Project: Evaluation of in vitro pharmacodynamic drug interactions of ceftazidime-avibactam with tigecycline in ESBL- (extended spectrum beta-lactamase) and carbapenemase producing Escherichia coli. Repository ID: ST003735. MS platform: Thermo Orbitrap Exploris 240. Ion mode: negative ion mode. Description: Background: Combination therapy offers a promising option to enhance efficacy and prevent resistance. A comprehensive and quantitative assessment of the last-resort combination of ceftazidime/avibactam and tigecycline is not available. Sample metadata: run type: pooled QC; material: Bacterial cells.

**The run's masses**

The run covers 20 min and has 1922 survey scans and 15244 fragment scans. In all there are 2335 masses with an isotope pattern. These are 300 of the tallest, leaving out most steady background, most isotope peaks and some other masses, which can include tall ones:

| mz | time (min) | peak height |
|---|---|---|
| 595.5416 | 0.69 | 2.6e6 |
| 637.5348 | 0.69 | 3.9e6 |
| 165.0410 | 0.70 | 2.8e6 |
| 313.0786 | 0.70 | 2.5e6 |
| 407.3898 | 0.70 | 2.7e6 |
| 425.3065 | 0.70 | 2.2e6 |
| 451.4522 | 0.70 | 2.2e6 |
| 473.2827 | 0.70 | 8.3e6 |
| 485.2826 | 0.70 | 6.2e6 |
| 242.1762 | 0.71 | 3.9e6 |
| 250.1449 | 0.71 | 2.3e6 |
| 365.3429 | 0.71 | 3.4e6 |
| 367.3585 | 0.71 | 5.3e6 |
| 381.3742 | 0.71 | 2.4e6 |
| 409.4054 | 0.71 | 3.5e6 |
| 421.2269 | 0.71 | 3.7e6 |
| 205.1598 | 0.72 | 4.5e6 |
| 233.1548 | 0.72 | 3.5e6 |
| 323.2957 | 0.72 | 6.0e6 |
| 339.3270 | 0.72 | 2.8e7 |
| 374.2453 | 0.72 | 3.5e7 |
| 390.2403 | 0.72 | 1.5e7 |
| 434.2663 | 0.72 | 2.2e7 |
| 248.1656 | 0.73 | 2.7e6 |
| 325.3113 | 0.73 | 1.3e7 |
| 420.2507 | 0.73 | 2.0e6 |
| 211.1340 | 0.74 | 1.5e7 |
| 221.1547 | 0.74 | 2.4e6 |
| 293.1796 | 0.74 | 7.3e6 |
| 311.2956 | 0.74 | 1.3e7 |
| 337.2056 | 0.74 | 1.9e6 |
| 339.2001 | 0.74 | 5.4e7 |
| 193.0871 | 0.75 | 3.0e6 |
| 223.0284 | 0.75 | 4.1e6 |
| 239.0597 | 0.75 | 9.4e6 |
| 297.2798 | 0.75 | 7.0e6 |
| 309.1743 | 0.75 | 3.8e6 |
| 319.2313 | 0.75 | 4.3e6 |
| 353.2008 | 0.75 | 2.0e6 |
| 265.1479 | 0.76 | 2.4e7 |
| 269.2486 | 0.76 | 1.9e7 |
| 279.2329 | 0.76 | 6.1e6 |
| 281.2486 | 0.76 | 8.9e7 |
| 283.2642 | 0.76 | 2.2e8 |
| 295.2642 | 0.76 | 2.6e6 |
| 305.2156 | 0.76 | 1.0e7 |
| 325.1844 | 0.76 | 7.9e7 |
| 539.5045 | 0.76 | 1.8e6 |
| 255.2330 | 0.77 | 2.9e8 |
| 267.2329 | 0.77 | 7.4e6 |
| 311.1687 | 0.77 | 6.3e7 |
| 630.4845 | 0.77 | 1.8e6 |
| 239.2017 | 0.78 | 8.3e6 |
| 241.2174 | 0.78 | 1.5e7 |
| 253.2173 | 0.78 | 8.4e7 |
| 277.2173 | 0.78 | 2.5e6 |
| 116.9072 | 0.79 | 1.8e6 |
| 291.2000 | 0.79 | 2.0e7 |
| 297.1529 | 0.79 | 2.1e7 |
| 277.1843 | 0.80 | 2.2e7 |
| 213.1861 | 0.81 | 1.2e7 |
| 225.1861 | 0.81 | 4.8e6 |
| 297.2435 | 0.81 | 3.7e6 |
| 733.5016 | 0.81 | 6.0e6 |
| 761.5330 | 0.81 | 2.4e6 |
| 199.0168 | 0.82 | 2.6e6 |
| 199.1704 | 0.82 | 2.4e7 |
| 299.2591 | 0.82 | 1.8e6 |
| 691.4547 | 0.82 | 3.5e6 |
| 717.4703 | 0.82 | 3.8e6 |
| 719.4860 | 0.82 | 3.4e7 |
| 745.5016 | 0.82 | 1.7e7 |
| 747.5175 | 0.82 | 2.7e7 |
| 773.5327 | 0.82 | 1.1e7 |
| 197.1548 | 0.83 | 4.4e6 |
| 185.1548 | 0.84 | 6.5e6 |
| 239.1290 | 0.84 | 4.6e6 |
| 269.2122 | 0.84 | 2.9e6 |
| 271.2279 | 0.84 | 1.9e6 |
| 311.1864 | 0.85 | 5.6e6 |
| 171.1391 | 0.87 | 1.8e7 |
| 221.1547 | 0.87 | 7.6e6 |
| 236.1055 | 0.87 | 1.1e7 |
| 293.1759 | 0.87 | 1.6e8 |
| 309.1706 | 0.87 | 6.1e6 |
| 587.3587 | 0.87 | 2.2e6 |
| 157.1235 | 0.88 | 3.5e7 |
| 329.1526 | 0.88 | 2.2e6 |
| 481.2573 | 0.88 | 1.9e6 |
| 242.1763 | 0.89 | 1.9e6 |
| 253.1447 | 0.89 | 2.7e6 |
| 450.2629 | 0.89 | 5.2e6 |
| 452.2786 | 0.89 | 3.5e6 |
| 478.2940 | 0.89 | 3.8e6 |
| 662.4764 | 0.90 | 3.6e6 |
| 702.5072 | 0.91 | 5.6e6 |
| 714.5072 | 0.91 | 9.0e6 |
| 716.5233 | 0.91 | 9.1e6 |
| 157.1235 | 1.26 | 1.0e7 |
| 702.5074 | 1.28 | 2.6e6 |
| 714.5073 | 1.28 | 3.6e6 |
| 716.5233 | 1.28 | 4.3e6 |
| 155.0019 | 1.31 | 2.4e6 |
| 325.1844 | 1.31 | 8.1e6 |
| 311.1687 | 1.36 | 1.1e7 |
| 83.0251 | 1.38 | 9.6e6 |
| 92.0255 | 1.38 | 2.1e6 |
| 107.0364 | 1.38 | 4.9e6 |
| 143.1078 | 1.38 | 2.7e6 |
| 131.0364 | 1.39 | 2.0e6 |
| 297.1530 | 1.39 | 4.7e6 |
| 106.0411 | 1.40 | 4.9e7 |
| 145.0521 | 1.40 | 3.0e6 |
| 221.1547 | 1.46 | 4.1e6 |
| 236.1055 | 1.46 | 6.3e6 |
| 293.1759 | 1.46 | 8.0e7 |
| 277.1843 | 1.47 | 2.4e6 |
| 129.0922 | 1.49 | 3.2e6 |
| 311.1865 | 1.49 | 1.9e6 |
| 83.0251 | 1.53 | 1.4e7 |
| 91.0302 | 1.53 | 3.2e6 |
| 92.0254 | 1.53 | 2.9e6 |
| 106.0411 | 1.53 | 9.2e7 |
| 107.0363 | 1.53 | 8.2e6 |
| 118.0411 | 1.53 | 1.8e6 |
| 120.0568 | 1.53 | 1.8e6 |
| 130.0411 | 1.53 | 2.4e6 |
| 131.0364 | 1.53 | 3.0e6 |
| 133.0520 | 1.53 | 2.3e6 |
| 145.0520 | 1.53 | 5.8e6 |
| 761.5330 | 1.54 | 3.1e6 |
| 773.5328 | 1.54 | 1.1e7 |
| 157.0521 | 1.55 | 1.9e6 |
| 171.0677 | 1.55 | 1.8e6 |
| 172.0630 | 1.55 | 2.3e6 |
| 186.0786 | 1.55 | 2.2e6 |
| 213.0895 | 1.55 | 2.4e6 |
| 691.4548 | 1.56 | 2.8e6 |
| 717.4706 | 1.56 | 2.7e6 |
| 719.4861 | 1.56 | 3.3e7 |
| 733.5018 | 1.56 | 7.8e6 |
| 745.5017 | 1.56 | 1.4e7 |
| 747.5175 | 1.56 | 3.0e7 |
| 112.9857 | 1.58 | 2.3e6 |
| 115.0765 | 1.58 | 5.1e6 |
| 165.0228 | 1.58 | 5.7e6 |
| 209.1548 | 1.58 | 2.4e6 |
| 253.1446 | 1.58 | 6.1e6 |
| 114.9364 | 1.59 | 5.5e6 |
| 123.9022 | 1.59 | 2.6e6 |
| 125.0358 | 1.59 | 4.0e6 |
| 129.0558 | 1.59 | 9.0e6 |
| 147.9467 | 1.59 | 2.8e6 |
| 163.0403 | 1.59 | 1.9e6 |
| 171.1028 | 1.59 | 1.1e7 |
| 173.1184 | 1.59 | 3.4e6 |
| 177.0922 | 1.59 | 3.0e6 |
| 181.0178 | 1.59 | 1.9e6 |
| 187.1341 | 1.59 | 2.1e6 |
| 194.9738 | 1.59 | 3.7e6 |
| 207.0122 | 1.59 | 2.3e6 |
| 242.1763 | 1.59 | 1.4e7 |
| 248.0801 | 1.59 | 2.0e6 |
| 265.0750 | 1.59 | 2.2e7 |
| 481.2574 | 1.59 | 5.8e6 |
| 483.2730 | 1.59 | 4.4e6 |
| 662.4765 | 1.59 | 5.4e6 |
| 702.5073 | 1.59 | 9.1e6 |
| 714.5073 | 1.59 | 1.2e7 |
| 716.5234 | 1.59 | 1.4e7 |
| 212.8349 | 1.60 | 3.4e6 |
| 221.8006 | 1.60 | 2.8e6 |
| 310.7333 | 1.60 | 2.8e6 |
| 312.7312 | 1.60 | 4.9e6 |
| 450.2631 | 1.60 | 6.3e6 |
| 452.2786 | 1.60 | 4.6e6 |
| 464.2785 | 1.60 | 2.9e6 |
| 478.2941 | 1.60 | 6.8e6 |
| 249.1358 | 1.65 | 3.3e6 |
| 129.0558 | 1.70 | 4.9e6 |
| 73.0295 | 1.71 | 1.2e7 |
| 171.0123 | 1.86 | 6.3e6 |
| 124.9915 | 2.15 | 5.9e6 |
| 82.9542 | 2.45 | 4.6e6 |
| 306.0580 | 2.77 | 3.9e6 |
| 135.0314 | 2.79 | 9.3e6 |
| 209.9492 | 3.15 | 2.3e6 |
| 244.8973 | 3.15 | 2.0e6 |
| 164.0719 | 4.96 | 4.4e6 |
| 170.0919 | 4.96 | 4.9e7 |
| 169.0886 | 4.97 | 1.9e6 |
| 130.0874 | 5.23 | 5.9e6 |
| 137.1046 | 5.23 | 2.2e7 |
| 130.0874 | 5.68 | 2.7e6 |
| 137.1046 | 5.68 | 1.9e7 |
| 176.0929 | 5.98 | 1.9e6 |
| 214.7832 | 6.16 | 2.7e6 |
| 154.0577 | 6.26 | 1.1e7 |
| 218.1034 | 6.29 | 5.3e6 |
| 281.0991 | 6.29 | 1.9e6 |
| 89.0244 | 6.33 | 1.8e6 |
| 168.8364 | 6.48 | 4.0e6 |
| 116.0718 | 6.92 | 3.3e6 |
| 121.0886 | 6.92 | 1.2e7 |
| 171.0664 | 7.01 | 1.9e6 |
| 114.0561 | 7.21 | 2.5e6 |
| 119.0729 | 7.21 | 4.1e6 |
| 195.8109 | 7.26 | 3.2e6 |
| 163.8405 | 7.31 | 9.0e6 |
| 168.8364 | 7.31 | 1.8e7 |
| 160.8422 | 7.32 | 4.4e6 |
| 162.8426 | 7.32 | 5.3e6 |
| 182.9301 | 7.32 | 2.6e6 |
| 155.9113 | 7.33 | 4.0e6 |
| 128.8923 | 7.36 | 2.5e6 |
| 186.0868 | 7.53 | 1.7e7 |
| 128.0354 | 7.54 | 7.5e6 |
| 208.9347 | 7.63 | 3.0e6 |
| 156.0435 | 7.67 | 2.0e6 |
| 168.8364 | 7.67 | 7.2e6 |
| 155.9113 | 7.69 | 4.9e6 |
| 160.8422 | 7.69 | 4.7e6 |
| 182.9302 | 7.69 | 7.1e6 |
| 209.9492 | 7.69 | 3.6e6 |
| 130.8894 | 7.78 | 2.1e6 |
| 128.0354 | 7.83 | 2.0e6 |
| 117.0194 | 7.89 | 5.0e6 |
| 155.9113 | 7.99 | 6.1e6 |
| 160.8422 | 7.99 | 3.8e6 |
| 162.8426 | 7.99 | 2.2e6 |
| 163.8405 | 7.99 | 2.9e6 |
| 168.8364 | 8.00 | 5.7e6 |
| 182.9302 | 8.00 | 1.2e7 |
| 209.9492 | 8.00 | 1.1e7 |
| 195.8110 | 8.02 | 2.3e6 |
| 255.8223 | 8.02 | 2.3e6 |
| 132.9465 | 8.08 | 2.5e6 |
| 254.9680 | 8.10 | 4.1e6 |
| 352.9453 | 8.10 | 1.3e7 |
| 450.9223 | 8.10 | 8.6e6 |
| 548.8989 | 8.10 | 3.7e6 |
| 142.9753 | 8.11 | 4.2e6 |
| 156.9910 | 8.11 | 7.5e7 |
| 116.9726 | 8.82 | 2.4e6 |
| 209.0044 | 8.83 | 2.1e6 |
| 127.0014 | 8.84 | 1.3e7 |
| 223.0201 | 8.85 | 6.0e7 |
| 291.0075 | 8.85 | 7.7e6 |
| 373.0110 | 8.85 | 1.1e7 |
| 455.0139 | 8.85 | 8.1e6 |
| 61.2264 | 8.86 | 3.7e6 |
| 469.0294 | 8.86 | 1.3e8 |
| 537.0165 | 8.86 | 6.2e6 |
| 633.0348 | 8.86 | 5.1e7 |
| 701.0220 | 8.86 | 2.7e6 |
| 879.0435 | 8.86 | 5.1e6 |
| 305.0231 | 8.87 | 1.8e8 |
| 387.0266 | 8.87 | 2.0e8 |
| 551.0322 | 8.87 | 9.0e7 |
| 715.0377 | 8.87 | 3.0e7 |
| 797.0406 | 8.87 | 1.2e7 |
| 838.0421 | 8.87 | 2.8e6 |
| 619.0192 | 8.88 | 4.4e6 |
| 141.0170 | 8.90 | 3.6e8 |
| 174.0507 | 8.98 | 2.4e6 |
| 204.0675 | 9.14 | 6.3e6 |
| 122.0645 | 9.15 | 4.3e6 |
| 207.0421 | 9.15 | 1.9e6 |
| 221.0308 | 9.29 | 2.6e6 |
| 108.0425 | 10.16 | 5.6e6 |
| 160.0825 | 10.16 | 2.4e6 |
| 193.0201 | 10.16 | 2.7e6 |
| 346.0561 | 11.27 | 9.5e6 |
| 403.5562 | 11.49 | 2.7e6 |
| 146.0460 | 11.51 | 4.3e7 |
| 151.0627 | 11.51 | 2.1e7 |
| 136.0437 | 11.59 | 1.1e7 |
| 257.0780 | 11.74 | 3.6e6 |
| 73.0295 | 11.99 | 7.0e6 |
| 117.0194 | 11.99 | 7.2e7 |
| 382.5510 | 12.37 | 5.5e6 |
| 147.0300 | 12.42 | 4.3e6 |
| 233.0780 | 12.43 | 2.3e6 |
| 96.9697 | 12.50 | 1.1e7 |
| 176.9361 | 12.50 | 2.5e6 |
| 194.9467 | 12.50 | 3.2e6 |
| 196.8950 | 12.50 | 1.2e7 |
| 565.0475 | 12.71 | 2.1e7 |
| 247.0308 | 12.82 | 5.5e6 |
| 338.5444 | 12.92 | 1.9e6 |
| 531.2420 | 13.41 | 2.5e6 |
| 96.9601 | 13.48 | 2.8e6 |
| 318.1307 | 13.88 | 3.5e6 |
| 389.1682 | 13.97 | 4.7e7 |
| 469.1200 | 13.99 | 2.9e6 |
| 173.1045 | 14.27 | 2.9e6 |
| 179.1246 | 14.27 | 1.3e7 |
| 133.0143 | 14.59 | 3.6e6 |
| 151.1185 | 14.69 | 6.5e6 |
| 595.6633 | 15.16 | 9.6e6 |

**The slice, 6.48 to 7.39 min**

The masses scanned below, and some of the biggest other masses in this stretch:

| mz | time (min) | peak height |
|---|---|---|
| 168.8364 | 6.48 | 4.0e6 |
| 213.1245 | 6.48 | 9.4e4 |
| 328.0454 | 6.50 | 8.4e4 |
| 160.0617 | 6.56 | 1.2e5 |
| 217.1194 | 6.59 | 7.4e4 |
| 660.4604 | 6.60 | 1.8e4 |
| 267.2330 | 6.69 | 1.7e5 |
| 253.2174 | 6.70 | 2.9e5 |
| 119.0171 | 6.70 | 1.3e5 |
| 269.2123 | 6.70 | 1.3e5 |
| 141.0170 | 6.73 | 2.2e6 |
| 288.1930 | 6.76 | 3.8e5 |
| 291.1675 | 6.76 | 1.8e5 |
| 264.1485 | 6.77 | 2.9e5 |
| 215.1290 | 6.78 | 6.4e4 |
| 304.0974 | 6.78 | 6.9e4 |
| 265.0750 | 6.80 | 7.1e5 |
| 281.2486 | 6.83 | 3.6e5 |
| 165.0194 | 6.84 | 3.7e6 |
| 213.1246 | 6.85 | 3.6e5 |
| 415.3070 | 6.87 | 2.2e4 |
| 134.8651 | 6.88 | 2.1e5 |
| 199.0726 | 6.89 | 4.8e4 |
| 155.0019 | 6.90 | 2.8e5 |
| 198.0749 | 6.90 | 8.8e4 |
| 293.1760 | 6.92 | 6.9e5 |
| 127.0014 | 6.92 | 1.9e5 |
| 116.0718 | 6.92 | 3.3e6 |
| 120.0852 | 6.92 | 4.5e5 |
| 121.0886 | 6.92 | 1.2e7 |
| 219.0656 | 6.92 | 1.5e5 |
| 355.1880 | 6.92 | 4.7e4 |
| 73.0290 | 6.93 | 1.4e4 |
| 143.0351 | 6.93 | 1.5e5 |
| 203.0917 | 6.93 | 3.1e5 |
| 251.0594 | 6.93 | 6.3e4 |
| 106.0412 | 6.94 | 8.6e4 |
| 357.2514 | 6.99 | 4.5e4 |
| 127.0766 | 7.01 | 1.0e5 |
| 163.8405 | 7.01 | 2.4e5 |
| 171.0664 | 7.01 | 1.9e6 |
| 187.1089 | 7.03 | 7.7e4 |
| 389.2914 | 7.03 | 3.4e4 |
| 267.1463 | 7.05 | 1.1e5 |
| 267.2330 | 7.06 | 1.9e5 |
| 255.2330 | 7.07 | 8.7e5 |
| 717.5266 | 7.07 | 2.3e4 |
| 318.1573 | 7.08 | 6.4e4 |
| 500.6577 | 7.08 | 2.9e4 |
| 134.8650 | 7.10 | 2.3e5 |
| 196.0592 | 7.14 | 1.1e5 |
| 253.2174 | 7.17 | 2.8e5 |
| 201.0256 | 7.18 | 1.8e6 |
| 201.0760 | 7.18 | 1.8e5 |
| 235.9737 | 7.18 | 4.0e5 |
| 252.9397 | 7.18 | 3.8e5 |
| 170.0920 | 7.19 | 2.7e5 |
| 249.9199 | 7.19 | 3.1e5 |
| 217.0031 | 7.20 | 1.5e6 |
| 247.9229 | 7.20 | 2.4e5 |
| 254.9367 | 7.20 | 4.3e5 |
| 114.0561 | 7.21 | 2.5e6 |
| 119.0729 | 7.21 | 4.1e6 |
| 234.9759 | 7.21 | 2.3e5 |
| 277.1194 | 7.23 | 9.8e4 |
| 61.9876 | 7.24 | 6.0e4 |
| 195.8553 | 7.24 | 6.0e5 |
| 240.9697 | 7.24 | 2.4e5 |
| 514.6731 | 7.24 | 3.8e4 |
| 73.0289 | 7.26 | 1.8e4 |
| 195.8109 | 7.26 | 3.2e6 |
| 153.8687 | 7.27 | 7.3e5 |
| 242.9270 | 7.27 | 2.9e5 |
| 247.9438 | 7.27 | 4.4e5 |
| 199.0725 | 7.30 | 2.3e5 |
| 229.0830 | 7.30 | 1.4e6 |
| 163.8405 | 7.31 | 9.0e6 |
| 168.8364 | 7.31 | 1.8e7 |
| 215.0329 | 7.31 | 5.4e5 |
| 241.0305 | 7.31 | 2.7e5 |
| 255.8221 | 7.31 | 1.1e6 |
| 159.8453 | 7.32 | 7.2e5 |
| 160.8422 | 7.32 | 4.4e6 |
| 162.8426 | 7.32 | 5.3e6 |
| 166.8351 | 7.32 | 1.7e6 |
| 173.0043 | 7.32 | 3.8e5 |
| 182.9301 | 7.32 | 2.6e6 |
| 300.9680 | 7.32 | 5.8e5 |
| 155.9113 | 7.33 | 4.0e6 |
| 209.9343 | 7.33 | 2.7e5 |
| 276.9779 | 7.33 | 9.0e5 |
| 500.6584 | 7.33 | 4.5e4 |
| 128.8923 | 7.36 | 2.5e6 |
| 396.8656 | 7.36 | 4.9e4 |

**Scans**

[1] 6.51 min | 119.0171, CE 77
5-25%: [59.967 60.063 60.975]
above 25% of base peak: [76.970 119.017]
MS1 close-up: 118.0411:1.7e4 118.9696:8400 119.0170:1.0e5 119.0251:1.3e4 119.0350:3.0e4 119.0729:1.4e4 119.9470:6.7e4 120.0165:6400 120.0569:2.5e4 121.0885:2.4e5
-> Ion formula probably C4H7O2S-. (p = 0.51). Likely class: Sulfonyls.
Annotated peaks:
- 60.975 = CHOS- (loss of C3H6O)
- 76.970 = CHO2S- (loss of C3H6)
- 119.017 = C4H7O2S- precursor

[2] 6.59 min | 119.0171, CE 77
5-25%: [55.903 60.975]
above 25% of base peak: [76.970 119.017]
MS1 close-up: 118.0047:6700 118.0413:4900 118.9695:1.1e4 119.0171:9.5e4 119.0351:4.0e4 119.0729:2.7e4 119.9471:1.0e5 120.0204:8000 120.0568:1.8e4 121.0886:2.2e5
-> The ion is C4H7O2S-. A better scan would help confirm this. (p = 0.96).
Annotated peaks:
- 60.975 = CHOS- (loss of C3H6O)
- 76.970 = CHO2S- (loss of C3H6)
- 119.017 = C4H7O2S- precursor

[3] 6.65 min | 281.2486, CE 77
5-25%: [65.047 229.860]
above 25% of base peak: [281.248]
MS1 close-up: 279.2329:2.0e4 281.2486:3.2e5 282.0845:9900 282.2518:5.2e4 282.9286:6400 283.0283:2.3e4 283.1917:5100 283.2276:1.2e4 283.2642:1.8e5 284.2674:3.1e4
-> The ion is C18H33O2-. A better scan would help confirm this.

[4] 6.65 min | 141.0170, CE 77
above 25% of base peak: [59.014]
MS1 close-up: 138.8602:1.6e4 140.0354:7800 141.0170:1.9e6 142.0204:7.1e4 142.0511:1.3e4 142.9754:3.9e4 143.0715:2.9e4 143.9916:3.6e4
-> Ion formula probably C4H6NaO4-. Another ion of the same compound would help confirm this. (p = 0.88).
Annotated peaks:
- 59.014 = C2H3O2- (loss of C2H3NaO2)

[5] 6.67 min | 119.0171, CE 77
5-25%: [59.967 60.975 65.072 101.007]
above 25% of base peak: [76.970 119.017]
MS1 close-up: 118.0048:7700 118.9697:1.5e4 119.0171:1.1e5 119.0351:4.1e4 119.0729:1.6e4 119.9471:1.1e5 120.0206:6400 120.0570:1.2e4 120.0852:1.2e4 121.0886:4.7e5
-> Ion formula probably C4H7O2S-. (p = 0.51). Likely class: Sulfonyls.
Annotated peaks:
- 60.975 = CHOS- (loss of C3H6O)
- 76.970 = CHO2S- (loss of C3H6)
- 101.007 = C4H5OS- (loss of H2O)
- 119.017 = C4H7O2S- precursor

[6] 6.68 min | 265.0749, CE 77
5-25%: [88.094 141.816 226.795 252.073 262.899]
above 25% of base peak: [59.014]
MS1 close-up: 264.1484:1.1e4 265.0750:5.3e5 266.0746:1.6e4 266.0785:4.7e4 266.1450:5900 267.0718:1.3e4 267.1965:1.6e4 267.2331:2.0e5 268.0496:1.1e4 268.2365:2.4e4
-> Ion C10H17O6S-, likely [M-H]- of C10H18O6S; structure open. A better scan would help confirm this. (p = 0.73).
Annotated peaks:
- 59.014 = C2H3O2-

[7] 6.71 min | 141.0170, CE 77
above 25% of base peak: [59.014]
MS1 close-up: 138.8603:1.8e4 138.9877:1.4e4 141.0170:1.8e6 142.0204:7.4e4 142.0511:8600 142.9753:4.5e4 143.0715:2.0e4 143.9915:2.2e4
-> Ion formula probably C4H6NaO4-. Another ion of the same compound would help confirm this. (p = 0.85).
Annotated peaks:
- 59.014 = C2H3O2- (loss of C2H3NaO2)

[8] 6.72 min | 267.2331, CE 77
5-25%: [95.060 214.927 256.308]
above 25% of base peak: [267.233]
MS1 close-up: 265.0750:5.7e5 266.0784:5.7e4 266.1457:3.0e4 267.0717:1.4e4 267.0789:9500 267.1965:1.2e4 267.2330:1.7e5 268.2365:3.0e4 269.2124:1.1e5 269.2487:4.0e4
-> Ion formula probably C17H31O2-.

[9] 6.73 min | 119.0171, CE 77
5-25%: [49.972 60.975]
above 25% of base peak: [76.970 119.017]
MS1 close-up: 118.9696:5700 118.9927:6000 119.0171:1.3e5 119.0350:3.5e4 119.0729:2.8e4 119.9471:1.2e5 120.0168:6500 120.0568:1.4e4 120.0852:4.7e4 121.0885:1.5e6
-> Ion formula probably C4H7O2S-. A better scan would help confirm this. (p = 0.86).
Annotated peaks:
- 60.975 = CHOS- (loss of C3H6O)
- 76.970 = CHO2S- (loss of C3H6)
- 119.017 = C4H7O2S- precursor

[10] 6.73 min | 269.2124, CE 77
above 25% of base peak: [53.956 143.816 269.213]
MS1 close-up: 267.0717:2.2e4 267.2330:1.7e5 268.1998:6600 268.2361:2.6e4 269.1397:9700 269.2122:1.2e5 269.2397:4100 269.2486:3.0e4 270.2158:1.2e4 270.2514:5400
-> Ion formula probably C16H29O3-. A better scan would help confirm this.

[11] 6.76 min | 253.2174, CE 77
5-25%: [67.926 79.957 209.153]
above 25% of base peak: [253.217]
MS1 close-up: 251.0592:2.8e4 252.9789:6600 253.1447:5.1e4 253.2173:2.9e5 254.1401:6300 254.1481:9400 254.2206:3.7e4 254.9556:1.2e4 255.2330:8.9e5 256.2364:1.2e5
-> The ion is C16H29O2-.

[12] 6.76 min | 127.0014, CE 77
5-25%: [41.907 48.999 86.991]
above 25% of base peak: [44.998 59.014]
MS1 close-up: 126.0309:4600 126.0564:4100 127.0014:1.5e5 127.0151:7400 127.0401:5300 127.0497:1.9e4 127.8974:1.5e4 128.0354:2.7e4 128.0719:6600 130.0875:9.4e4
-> Reads as salt cluster ion (C3H4O4Na-). A better scan would help confirm this. (p = 0.95)

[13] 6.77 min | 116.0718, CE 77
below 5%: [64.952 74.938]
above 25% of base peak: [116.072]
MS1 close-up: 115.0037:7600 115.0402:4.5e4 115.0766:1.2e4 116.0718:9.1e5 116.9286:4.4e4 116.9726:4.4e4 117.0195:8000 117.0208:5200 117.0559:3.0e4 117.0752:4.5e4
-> The ion is C5H10NO2-. A better scan would help confirm this.

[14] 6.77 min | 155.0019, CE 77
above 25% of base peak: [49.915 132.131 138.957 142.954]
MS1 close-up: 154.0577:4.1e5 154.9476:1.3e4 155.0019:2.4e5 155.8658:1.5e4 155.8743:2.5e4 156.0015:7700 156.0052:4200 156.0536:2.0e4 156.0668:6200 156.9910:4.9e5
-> Likely inorganic or metal-containing ion. (p = 0.65)

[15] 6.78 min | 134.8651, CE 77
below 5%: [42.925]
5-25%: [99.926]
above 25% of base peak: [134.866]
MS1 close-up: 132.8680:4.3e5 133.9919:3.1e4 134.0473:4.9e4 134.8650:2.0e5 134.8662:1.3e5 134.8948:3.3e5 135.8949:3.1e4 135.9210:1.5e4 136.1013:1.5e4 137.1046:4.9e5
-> Likely inorganic or metal-containing ion. A better scan would help confirm this. (p = 0.78) The spectrum may be mixed.

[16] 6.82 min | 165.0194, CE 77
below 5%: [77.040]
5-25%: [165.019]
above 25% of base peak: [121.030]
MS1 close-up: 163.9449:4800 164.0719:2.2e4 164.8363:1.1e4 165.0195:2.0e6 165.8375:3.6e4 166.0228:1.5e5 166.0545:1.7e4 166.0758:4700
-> Ion C8H5O4-, likely [M-H]- of C8H6O4; structure open. (p = 0.95).
Annotated peaks:
- 121.030 = C7H5O2- (loss of CO2)
- 165.019 = C8H5O4- precursor

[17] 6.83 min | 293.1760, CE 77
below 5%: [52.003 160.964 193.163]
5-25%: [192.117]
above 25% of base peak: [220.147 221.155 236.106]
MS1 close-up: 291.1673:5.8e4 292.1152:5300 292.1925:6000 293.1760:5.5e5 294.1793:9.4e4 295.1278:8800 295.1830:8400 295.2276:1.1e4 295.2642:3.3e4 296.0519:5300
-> Level 4: C17H25O4-.
Annotated peaks:
- 220.147 = C14H20O2-•
- 221.155 = C14H21O2- (loss of C3H4O2)
- 236.106 = C13H16O4-•

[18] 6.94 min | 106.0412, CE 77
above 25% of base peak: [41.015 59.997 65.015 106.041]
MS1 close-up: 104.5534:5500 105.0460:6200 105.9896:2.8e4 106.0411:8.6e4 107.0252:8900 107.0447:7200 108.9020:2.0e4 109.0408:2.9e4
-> Ion C5H4N3-, likely [M-H]- of C5H5N3; structure open. (p = 0.94).
Annotated peaks:
- 65.015 = C3HN2- (loss of C2H3N)
- 106.041 = C5H4N3- precursor

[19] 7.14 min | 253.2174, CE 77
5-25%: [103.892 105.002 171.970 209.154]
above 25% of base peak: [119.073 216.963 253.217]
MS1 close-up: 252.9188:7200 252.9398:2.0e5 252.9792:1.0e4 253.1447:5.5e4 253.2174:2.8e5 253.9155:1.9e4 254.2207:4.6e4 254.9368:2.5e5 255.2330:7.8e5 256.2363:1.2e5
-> Ion formula probably C16H29O2-.

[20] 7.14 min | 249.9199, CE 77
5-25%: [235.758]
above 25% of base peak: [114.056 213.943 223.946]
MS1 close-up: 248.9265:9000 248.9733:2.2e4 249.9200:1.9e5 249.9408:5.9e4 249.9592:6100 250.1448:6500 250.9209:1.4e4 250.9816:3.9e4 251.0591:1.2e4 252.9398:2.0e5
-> Likely inorganic or metal-containing ion. (p = 0.65)

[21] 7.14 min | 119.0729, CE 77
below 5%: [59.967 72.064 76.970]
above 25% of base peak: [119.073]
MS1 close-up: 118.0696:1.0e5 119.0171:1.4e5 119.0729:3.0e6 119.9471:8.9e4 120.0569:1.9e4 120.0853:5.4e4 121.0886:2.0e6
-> Likely inorganic or metal-containing ion. A better scan would help confirm this. (p = 0.78)

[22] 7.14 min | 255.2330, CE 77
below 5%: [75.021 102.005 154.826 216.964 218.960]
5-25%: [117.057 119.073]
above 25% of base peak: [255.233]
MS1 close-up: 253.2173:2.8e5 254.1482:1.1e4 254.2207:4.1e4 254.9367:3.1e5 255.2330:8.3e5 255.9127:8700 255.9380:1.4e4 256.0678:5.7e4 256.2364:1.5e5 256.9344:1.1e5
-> Ion formula probably C16H31O2-.

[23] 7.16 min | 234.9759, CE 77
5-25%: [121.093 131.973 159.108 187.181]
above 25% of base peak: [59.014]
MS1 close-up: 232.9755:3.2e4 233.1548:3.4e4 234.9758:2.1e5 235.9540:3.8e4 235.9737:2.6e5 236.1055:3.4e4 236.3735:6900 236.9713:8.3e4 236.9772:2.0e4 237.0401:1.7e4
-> Likely inorganic or metal-containing ion. A better scan would help confirm this. (p = 0.78)

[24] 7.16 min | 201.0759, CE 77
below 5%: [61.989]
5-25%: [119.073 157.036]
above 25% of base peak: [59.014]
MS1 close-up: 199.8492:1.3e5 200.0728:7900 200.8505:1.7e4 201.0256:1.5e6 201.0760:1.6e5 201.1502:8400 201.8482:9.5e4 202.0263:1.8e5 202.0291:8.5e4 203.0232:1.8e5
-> Ion formula probably C9H13O5-. (p = 0.60) The spectrum may be mixed.
Annotated peaks:
- 59.014 = C2H3O2-

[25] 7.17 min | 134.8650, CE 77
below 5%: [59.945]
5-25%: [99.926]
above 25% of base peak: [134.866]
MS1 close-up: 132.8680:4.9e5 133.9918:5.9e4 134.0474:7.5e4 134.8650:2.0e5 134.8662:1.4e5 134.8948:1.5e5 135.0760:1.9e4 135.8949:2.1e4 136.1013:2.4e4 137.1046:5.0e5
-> Likely inorganic or metal-containing ion. A better scan would help confirm this. (p = 0.78) The spectrum may be mixed.

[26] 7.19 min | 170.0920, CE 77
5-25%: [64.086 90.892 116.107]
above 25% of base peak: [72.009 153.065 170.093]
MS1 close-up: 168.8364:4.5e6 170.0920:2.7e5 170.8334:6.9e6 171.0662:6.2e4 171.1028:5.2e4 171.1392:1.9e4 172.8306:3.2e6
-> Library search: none. No confident formula. Mass differences fit NH3 to 153.065.

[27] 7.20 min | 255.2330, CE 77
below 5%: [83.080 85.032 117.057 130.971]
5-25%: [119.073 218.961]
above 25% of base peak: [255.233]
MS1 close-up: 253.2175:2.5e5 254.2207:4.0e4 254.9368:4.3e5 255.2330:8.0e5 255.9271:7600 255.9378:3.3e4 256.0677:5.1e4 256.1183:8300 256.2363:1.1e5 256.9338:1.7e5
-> Ion formula probably C16H31O2-.

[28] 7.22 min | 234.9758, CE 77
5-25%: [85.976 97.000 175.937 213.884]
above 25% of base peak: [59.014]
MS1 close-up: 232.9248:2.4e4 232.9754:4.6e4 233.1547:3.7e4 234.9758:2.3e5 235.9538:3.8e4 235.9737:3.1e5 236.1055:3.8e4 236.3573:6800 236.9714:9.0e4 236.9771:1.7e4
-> Likely inorganic or metal-containing ion. A better scan would help confirm this. (p = 0.78)

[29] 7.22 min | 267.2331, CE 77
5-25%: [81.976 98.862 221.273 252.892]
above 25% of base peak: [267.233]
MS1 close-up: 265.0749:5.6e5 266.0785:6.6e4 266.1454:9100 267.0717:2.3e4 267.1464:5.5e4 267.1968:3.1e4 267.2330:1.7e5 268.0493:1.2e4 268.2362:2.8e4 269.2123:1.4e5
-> Ion formula probably C17H31O2-.

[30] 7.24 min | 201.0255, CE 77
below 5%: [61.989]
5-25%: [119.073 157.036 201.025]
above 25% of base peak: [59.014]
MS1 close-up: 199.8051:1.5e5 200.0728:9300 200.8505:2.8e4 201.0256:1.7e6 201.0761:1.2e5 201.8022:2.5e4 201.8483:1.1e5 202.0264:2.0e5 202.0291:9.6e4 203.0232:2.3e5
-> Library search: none. Tentative formulas, best first: C5H13O4S2-, score 0.11.

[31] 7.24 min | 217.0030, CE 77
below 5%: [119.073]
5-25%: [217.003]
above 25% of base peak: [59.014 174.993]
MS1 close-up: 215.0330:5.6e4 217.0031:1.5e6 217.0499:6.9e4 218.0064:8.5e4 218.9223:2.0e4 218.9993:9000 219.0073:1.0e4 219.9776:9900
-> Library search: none. Tentative formulas, best first: C4H11O6P2-, score 0.16. Mass differences fit C2H2O to 174.993.

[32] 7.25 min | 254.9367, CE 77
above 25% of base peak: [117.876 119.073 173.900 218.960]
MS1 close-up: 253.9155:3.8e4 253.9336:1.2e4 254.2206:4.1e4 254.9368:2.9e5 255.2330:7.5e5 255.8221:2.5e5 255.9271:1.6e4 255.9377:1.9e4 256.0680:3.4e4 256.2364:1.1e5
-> Likely inorganic or metal-containing ion. (p = 0.65) The spectrum may be mixed.

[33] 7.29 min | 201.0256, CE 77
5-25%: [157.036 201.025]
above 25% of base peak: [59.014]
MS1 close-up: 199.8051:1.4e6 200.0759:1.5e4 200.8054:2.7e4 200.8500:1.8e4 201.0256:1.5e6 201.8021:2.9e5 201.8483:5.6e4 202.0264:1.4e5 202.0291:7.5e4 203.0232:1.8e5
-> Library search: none. Tentative formulas, best first: C5H13O4S2-, score 0.17.

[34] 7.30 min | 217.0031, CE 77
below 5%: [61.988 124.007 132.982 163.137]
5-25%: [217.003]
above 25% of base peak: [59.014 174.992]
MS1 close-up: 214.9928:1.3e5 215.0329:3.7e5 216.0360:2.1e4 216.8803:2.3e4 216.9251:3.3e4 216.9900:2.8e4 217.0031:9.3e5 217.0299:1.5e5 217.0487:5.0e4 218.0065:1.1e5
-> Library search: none. Tentative formulas, best first: C4H11O6P2-, score 0.13. Mass differences fit C2H2O to 174.992.

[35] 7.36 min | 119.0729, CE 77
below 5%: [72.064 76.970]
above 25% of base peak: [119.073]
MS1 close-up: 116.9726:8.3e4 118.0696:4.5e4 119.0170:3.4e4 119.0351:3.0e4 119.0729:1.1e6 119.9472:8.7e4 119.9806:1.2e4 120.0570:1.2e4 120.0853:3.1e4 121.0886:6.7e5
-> Likely inorganic or metal-containing ion. A better scan would help confirm this. (p = 0.78)

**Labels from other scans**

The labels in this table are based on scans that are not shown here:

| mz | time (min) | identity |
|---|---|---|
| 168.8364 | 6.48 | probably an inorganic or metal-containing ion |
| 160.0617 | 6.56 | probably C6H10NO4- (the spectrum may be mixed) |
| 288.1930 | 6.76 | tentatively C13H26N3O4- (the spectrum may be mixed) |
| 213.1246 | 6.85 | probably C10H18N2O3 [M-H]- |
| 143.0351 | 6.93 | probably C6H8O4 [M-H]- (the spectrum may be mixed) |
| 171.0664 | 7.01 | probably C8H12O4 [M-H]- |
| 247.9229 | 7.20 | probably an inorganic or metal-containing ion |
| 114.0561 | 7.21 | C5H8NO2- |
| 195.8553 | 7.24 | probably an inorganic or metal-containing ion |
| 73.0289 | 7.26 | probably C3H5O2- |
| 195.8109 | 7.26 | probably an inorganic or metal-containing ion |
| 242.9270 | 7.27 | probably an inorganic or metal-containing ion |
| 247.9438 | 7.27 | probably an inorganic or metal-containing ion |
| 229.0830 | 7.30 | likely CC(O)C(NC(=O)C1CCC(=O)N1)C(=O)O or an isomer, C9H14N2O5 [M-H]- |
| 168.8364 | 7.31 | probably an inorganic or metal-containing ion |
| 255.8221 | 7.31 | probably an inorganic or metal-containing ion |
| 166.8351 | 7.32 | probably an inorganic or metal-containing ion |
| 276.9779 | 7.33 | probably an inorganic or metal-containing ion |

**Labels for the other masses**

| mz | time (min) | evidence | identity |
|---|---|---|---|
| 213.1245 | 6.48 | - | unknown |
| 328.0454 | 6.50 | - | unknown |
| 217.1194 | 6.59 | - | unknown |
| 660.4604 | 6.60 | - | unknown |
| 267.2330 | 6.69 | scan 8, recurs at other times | tentatively C17H31O2- (perhaps background, or a peak's tail) |
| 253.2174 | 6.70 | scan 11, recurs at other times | probably C16H29O2- (perhaps background, or a peak's tail) |
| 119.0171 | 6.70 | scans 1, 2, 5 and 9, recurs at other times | tentatively C4H7O2S- (perhaps background, or a peak's tail) |
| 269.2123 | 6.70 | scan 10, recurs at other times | tentatively C16H29O3- (perhaps background, or a peak's tail) |
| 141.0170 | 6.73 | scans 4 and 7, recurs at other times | tentatively C4H6NaO4- (perhaps background, or a peak's tail) |
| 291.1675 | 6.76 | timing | probably [M+NO3]- of the molecule that gives 288.1930 (tentatively C11H23N3O2) |
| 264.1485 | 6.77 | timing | probably [M+Cl]- of the molecule that gives 288.1930 (tentatively C11H23N3O2) |
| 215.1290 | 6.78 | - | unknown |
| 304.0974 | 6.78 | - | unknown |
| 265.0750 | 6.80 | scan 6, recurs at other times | probably C10H18O6S [M-H]- (perhaps background, or a peak's tail) |
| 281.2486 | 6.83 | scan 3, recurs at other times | probably C18H33O2- (perhaps background, or a peak's tail) |
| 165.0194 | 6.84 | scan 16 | probably C8H6O4 [M-H]- |
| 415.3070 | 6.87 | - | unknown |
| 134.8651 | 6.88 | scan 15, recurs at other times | probably an inorganic or metal-containing ion (perhaps background, or a peak's tail) |
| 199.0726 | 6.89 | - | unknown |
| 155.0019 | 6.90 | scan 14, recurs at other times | probably an inorganic or metal-containing ion (perhaps background, or a peak's tail) |
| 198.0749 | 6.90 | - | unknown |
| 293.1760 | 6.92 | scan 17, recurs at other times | C17H25O4- (perhaps background, or a peak's tail) |
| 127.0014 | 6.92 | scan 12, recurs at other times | probably a salt cluster ion (perhaps background, or a peak's tail) |
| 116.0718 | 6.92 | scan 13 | probably C5H10NO2- |
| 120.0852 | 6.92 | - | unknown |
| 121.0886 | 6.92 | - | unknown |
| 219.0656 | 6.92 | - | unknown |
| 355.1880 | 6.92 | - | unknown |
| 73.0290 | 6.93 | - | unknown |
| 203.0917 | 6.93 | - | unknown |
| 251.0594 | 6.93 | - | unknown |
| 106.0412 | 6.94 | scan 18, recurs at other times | probably C5H5N3 [M-H]- (perhaps background, or a peak's tail) |
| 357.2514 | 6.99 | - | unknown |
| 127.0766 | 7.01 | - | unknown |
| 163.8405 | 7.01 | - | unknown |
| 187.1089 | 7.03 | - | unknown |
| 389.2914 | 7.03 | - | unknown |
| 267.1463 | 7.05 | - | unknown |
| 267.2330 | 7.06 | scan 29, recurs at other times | tentatively C17H31O2- (perhaps background, or a peak's tail) |
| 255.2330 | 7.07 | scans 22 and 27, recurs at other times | tentatively C16H31O2- (perhaps background, or a peak's tail) |
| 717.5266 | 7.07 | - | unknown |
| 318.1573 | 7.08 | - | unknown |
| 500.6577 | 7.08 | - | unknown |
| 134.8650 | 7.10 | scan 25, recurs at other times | probably an inorganic or metal-containing ion (perhaps background, or a peak's tail) |
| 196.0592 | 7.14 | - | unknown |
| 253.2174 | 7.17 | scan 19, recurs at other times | tentatively C16H29O2- (perhaps background, or a peak's tail) |
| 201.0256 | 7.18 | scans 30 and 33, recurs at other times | unknown (perhaps background, or a peak's tail) |
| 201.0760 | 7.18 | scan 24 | tentatively C9H13O5- (the spectrum may be mixed) |
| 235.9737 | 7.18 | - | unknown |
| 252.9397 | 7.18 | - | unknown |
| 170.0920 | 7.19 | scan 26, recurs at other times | unknown (perhaps background, or a peak's tail) |
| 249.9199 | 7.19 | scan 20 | probably an inorganic or metal-containing ion |
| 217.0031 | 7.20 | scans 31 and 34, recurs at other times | unknown (perhaps background, or a peak's tail) |
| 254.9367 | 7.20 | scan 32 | probably an inorganic or metal-containing ion |
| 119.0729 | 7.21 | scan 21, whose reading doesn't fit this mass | unknown |
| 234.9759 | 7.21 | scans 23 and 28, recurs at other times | probably an inorganic or metal-containing ion (perhaps background, or a peak's tail) |
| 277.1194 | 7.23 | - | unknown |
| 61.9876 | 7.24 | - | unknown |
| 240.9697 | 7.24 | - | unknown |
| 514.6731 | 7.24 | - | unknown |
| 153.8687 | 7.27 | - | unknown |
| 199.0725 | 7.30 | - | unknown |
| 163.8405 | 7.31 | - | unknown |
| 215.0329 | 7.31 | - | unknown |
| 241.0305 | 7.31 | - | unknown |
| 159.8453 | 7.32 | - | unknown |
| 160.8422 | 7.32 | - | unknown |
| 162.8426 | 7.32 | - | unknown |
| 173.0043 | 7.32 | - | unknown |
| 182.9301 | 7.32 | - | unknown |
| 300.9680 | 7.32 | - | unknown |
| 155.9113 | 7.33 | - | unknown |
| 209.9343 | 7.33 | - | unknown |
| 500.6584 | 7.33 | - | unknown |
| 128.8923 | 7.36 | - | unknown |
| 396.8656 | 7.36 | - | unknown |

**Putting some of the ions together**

- At 6.76 min, 3 masses probably come from one molecule, C11H23N3O2: 288.1930 [M+CH3COO]-, 264.1485 [M+Cl]- and 291.1675 [M+NO3]-.